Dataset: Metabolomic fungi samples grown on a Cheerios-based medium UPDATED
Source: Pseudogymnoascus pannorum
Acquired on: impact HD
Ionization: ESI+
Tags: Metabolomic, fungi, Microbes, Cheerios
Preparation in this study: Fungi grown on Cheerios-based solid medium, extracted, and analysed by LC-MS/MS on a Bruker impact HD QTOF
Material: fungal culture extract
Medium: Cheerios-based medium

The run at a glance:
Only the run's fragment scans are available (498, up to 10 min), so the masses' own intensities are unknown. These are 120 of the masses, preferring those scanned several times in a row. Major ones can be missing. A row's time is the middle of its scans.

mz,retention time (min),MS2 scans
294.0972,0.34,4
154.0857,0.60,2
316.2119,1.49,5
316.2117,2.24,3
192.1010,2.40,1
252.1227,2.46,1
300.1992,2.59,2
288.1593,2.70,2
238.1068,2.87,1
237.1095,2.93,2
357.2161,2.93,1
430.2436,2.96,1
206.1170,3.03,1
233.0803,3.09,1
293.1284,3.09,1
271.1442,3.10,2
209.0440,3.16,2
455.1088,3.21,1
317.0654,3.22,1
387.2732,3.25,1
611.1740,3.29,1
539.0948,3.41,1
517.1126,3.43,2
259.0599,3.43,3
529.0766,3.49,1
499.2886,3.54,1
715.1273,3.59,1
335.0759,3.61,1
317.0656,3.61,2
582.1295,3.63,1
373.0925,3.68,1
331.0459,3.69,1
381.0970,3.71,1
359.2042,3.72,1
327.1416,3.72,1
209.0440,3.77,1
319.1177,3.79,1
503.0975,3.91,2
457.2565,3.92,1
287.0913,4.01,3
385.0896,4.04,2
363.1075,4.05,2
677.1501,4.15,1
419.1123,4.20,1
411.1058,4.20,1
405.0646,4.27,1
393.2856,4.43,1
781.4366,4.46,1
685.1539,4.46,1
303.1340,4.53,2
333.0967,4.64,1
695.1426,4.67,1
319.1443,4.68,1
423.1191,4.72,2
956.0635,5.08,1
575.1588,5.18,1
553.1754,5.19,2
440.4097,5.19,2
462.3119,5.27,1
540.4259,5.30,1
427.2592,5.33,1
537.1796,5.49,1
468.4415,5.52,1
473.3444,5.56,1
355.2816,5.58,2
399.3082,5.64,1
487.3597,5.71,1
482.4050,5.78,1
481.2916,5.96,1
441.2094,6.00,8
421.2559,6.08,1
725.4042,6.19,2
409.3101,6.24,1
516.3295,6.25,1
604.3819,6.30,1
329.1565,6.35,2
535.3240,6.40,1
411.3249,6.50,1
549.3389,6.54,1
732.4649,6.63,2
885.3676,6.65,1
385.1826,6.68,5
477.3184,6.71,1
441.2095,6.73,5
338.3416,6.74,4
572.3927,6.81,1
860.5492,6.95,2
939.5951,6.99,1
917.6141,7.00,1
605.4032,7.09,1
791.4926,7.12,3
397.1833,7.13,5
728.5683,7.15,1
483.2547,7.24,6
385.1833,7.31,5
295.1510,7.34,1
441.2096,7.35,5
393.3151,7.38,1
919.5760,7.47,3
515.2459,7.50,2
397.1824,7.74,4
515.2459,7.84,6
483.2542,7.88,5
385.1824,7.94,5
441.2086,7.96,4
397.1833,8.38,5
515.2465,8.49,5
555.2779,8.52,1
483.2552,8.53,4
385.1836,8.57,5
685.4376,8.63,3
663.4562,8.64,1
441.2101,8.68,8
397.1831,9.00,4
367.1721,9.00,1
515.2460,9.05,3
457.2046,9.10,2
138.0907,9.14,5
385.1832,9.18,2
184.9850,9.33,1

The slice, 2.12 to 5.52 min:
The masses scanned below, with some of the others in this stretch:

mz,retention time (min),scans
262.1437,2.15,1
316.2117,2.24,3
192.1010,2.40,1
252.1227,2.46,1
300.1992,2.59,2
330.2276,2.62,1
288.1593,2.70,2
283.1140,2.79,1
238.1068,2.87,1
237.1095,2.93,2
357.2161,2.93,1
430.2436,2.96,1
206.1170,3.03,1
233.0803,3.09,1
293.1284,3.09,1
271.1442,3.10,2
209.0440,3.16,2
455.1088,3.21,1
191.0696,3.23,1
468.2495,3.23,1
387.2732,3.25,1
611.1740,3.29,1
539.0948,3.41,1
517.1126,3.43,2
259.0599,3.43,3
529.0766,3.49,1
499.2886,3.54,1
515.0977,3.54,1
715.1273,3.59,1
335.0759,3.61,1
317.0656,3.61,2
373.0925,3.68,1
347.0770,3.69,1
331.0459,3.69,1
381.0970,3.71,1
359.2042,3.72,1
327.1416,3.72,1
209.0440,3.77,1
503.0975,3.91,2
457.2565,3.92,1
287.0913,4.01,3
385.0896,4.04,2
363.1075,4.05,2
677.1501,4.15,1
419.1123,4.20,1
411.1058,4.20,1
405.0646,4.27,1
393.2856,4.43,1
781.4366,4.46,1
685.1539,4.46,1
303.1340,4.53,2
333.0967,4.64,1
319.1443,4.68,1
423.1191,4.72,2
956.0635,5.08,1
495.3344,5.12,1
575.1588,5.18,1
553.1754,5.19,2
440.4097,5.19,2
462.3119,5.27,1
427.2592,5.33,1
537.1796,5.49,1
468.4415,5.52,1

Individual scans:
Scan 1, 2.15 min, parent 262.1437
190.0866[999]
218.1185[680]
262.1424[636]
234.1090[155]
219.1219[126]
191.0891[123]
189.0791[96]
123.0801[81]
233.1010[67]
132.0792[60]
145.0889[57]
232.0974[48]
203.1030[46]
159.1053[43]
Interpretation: Ion C15H20NO3+, likely [M+H]+ of C15H19NO3; structure open.

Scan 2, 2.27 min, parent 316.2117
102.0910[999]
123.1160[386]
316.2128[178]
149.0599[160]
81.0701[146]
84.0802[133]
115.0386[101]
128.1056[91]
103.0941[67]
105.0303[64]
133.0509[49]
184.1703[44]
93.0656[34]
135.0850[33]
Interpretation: Ion C16H30NO5+, likely [M+H]+ of C16H29NO5; structure open. Estimated probability 0.90.
Peak formulas, by exact mass:
316.2128 = precursor
149.0599 = C9H9O2+
123.1160 = C9H15+
115.0386 = C5H7O3+
102.0910 = C5H12NO+
84.0802 = C5H10N+
81.0701 = C6H9+
Chance of each structure for C16H29NO5 [M+H]+:
COC(=O)CCC(=O)OCCN1C(C)(C)CC(O)CC1(C)C 0.11
CC1(C)CC(OC(=O)CCCC(=O)O)CC(C)(C)N1CCO (in silico) 0.03
COC(=O)CCC(=O)OC1CC(C)(C)N(CCO)C(C)(C)C1 (in silico) 0.03
none of these 0.83

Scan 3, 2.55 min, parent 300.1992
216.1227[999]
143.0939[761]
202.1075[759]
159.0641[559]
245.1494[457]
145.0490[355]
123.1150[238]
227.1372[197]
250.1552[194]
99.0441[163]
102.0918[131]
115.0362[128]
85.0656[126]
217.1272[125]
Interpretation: Small ions: 102.0918 C5H12NO+, 99.0441 C5H7O2+.

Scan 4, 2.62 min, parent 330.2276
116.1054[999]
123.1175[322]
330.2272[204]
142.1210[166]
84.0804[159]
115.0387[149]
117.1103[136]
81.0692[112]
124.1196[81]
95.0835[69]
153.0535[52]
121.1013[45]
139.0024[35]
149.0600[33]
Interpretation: Ion formula C17H32NO5+; adduct and structure open. This scan alone may not settle the call.

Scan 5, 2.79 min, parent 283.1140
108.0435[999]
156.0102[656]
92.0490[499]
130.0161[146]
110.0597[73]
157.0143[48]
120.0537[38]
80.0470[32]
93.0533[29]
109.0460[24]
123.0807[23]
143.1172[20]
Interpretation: Not annotated.

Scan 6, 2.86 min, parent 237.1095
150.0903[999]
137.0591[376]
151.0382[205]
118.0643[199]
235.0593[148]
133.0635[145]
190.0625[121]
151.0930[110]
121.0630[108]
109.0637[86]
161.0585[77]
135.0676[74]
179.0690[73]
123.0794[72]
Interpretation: Small ions: 118.0643 C8H8N+.

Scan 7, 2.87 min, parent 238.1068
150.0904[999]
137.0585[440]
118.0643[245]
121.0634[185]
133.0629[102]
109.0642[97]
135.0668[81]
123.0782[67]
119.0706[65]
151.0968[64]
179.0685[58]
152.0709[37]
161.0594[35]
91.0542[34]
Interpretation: Ion C12H16NO4+, likely [M+H]+ of C12H15NO4; structure open. Estimated probability 0.98.
Peak formulas, by exact mass:
150.0904 = C9H12NO+
137.0585 = C8H9O2+
118.0643 = C8H8N+
109.0642 = C7H9O+

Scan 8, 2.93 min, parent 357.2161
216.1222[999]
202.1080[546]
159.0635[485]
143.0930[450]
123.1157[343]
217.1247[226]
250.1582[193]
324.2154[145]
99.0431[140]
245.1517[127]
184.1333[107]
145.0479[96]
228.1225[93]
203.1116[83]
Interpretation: Reads as magnesium adduct ion (MgC17H34N2O2Cl+). Estimated probability 0.51.

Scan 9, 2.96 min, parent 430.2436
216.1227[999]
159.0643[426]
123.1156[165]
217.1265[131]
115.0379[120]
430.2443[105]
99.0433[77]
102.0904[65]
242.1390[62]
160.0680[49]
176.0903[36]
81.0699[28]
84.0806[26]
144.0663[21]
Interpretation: [M+H]+ of C21H35NO8, probably COC(=O)CCC(=O)OCCN1C(C)(C)CC(OC(=O)CCC(=O)OC)CC1(C)C. Estimated probability 0.78. Likely class: Carboxylic acids and derivatives.
Peak formulas, by exact mass:
430.2443 = precursor
242.1390 = C12H20NO4+
216.1227 = C10H18NO4+
159.0643 = C7H11O4+ from *CCOC(=O)CCC(=O)OC
123.1156 = C9H15+
115.0379 = C5H7O3+ from *C(=O)CCC(=O)OC
102.0904 = C5H12NO+
99.0433 = C5H7O2+
Chance of each structure for C21H35NO8 [M+H]+:
COC(=O)CCC(=O)OCCN1C(C)(C)CC(OC(=O)CCC(=O)OC)CC1(C)C 0.78
none of these 0.22

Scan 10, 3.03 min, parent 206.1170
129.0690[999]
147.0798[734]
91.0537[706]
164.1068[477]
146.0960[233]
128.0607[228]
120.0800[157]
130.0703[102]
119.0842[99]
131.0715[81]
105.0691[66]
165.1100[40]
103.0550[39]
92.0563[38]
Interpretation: [M+H]+ of C12H15NO2; best candidate, uncertain: N-(3-oxo-1-phenylbutan-2-yl)acetamide, CC(=O)NC(Cc1ccccc1)C(C)=O. Estimated probability 0.61.
Peak formulas, by exact mass:
164.1068 = C10H14NO+
147.0798 = C10H11O+
146.0960 = C10H12N+
129.0690 = C10H9+
120.0800 = C8H10N+
119.0842 = C9H11+
105.0691 = C8H9+
91.0537 = C7H7+
Chance of each structure for C12H15NO2 [M+H]+:
N-(3-oxo-1-phenylbutan-2-yl)acetamide, CC(=O)NC(Cc1ccccc1)C(C)=O 0.61
none of these 0.39

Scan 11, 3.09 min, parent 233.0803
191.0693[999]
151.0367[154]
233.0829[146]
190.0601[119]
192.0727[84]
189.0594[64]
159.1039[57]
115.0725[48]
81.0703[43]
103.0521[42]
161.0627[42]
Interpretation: Ion C13H13O4+, likely [M+H]+ of C13H12O4; structure open. This scan alone may not settle the call. Estimated probability 0.76.
Peak formulas, by exact mass:
233.0829 = precursor
191.0693 = C11H11O3+
81.0703 = C6H9+

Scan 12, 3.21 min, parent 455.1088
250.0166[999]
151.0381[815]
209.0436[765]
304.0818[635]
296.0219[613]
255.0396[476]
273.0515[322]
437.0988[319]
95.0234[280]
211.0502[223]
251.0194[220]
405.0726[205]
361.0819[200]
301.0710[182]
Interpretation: Small ions: 95.0234 C4H3N2O+.

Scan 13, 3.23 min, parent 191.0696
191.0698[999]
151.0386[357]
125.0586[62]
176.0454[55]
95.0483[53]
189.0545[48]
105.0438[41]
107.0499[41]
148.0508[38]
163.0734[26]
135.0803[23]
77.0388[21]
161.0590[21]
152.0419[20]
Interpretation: [M+H]+ of C11H10O3; best candidate, uncertain: Altechromone A, Cc1cc(=O)c2c(C)cc(O)cc2o1. Estimated probability 0.52.
Peak formulas, by exact mass:
191.0698 = precursor
176.0454 = C10H8O3+•
161.0590 = C10H9O2+
151.0386 = C8H7O3+
148.0508 = C9H8O2+•
135.0803 = C9H11O+
125.0586 = C7H9O2+
95.0483 = C6H7O+
77.0388 = C6H5+
Chance of each structure for C11H10O3 [M+H]+:
Altechromone A, Cc1cc(=O)c2c(C)cc(O)cc2o1 0.52
7-Hydroxy-3,5-dimethyl-1H-isochromen-1-one, Cc1cc2c(C)cc(O)cc2c(=O)o1 0.07
6-hydroxy-2,7-dimethylchromen-4-one, Cc1cc(=O)c2cc(O)c(C)cc2o1 0.07
7-hydroxy-2,8-dimethylchromen-4-one, Cc1cc(=O)c2ccc(O)c(C)c2o1 0.07
none of these 0.27

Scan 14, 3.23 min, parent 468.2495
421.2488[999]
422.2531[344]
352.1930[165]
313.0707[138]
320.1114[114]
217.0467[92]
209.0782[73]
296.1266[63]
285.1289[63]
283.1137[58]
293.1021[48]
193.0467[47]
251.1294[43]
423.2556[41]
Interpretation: Ion formula C26H34N3O5+; adduct and structure open.

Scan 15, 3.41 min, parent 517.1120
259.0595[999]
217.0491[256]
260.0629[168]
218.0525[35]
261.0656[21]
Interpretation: Tentative composition C28H21O10+. Estimated probability 0.59.
Peak formulas, by exact mass:
259.0595 = C14H11O5+
217.0491 = C12H9O4+

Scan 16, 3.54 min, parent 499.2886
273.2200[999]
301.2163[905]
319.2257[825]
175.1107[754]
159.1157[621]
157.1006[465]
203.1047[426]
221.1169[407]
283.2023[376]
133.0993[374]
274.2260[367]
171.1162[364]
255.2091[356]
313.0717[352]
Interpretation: Mass differences fit C6H12O6 to 319.2257. Small ions: 171.1162 C13H15+, 159.1157 C12H15+, 157.1006 C12H13+.

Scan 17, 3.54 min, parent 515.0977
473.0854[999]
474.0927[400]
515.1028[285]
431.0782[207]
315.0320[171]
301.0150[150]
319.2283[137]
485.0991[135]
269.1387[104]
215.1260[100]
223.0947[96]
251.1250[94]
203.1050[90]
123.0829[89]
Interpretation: Mass differences fit C2H2O to 473.0854.

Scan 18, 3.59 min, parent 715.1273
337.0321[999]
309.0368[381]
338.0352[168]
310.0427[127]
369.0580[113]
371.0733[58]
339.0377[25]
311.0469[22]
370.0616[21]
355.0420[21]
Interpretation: Candidate ion formulas, none certain: C40H27O11S+ 0.47.

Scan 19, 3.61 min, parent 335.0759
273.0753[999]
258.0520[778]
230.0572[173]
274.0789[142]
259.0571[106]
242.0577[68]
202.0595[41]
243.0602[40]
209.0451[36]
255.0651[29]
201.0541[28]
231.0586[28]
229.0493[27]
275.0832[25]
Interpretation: [M+H]+ of C16H14O8; a weak lead is COc1cc(O)cc(C(=O)O)c1Oc1cc(C)cc(O)c1C(=O)O or something close to it. Estimated probability 0.51.
Peak formulas, by exact mass:
273.0753 = C15H13O5+
258.0520 = C14H10O5+•
230.0572 = C13H10O4+•
Chance of each structure for C16H14O8 [M+H]+:
COc1cc(O)cc(C(=O)O)c1Oc1cc(C)cc(O)c1C(=O)O 0.24
Barceloneic acid B, COc1cc(O)c(Oc2cc(C)cc(O)c2C(=O)O)c(C(=O)O)c1 0.10
none of these 0.66

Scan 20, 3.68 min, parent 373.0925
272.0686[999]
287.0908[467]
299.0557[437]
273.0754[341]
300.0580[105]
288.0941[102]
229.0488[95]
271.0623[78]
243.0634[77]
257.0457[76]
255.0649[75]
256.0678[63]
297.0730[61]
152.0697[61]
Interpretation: Ion C19H17O8+, likely [M+H]+ of C19H16O8; structure open. Estimated probability 0.94.
Peak formulas, by exact mass:
299.0557 = C16H11O6+
287.0908 = C16H15O5+
273.0754 = C15H13O5+
255.0649 = C15H11O4+
243.0634 = C14H11O4+
229.0488 = C13H9O4+
Chance of each structure for C19H18O9 [M+H-H2O]+:
COC(=O)c1cc(O)cc(OC)c1Oc1cc(C)cc(OC(C)=O)c1C(=O)O 0.18
none of these 0.82

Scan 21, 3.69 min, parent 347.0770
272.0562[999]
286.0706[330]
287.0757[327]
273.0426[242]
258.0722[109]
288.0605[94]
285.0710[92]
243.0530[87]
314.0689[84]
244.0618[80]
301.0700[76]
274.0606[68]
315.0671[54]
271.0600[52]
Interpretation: Ion formula C17H15O8+; adduct and structure open. This scan alone may not settle the call. Some main peaks are unassigned, so the spectrum may be mixed.

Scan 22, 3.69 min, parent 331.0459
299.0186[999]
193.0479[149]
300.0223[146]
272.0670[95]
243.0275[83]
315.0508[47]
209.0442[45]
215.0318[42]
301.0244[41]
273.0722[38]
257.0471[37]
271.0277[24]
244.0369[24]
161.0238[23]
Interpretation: Ion C16H11O8+, likely [M+H]+ of C16H10O8; structure open. Estimated probability 0.76.
Peak formulas, by exact mass:
243.0275 = C13H7O5+

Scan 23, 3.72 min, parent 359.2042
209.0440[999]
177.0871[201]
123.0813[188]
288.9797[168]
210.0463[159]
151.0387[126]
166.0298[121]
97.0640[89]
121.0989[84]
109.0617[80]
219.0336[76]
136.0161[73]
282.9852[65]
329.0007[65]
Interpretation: Ion formula C14H27N6O5+; adduct and structure open. This scan alone may not settle the call. Some main peaks are unassigned, so the spectrum may be mixed.

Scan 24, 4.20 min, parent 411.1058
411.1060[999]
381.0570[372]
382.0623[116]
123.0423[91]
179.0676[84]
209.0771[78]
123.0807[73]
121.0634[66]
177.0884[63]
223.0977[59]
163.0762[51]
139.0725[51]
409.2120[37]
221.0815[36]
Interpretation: Ion C20H20NaO8+, likely [M+Na]+ of C20H20O8; structure open. Estimated probability 0.79.
Peak formulas, by exact mass:
411.1060 = precursor
381.0570 = C18H14NaO8+
209.0771 = C9H14NaO4+
179.0676 = C8H12NaO3+
177.0884 = C9H14NaO2+
139.0725 = C6H12NaO2+
123.0807 = C8H11O+
Chance of each structure for C20H20O8 [M+Na]+:
3-O-methylfunicone, CC=Cc1occ(C(=O)c2c(OC)cc(OC)cc2C(=O)OC)c(=O)c1OC 0.44
none of these 0.56

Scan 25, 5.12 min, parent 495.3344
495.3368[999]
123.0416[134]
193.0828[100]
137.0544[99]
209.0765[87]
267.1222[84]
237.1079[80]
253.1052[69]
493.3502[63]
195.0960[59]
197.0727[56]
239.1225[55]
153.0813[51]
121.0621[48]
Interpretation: Unassigned.

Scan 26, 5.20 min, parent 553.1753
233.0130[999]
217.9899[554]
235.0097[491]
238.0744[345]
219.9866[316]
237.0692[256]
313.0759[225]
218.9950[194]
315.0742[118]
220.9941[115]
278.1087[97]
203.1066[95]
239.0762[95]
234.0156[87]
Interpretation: Not annotated.

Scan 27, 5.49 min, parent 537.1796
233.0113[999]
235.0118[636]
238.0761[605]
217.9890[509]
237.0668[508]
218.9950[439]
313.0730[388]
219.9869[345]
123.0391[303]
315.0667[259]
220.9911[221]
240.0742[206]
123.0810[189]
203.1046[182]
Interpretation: No annotation.

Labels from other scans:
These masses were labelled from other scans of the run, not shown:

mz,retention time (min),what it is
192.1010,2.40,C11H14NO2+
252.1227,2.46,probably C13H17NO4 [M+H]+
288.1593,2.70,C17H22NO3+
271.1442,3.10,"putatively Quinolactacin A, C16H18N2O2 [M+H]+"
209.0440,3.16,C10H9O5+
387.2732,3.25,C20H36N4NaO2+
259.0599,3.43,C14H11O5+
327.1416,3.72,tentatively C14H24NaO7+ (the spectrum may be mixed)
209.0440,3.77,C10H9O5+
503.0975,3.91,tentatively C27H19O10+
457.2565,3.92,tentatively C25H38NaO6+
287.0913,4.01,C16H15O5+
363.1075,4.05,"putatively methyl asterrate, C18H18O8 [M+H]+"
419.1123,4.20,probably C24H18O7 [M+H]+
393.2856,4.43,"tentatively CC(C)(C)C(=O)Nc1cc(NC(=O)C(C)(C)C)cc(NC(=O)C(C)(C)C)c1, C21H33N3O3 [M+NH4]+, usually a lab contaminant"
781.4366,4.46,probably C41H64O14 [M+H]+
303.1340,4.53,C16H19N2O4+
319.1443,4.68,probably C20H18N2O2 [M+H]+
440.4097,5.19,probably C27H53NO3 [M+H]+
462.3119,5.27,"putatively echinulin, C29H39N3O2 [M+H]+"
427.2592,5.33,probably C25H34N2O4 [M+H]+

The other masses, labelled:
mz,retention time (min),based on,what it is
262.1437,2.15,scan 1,probably C15H19NO3 [M+H]+
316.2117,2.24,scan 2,probably C16H29NO5 [M+H]+
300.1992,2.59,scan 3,unknown
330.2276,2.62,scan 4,probably C17H32NO5+
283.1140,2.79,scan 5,unknown
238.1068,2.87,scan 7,probably C12H15NO4 [M+H]+
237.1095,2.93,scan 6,unknown
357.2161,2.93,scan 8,probably a magnesium adduct ion
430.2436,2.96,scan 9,"likely COC(=O)CCC(=O)OCCN1C(C)(C)CC(OC(=O)CCC(=O)OC)CC1(C)C, C21H35NO8 [M+H]+, usually a lab contaminant"
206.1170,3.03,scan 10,"tentatively N-(3-oxo-1-phenylbutan-2-yl)acetamide, C12H15NO2 [M+H]+"
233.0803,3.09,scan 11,probably C13H12O4 [M+H]+
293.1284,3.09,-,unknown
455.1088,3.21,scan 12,unknown
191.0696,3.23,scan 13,"tentatively Altechromone A, C11H10O3 [M+H]+"
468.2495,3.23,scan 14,probably C26H34N3O5+
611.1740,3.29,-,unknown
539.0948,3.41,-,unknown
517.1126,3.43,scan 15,tentatively C28H21O10+
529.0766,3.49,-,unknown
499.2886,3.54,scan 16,unknown
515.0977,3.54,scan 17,unknown
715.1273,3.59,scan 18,unknown
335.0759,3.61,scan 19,"tentatively COc1cc(O)cc(C(=O)O)c1Oc1cc(C)cc(O)c1C(=O)O or an isomer, C16H14O8 [M+H]+"
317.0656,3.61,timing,probably [M+H-H2O]+ of the molecule that gives 335.0759 (tentatively COc1cc(O)cc(C(=O)O)c1Oc1cc(C)cc(O)c1C(=O)O or an isomer)
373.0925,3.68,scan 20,probably C19H16O8 [M+H]+
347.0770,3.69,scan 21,probably C17H15O8+ (the spectrum may be mixed)
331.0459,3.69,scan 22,probably C16H10O8 [M+H]+
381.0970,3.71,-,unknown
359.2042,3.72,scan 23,probably C14H27N6O5+ (the spectrum may be mixed)
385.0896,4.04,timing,probably [M+Na]+ of the molecule that gives 363.1075 (putatively methyl asterrate)
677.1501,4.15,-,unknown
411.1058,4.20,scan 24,probably C20H20O8 [M+Na]+
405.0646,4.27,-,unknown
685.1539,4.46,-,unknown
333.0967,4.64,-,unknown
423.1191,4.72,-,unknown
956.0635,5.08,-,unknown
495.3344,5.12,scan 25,unknown
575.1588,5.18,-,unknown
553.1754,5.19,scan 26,unknown
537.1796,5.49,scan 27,unknown
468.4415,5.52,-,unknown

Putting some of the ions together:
- At 3.61 min, 2 masses probably come from one molecule, tentatively COc1cc(O)cc(C(=O)O)c1Oc1cc(C)cc(O)c1C(=O)O or an isomer (C16H14O8): 335.0759 [M+H]+ and 317.0656 [M+H-H2O]+.
- At 4.05 min, 2 masses probably come from one molecule, putatively methyl asterrate (C18H18O8): 363.1075 [M+H]+ and 385.0896 [M+Na]+.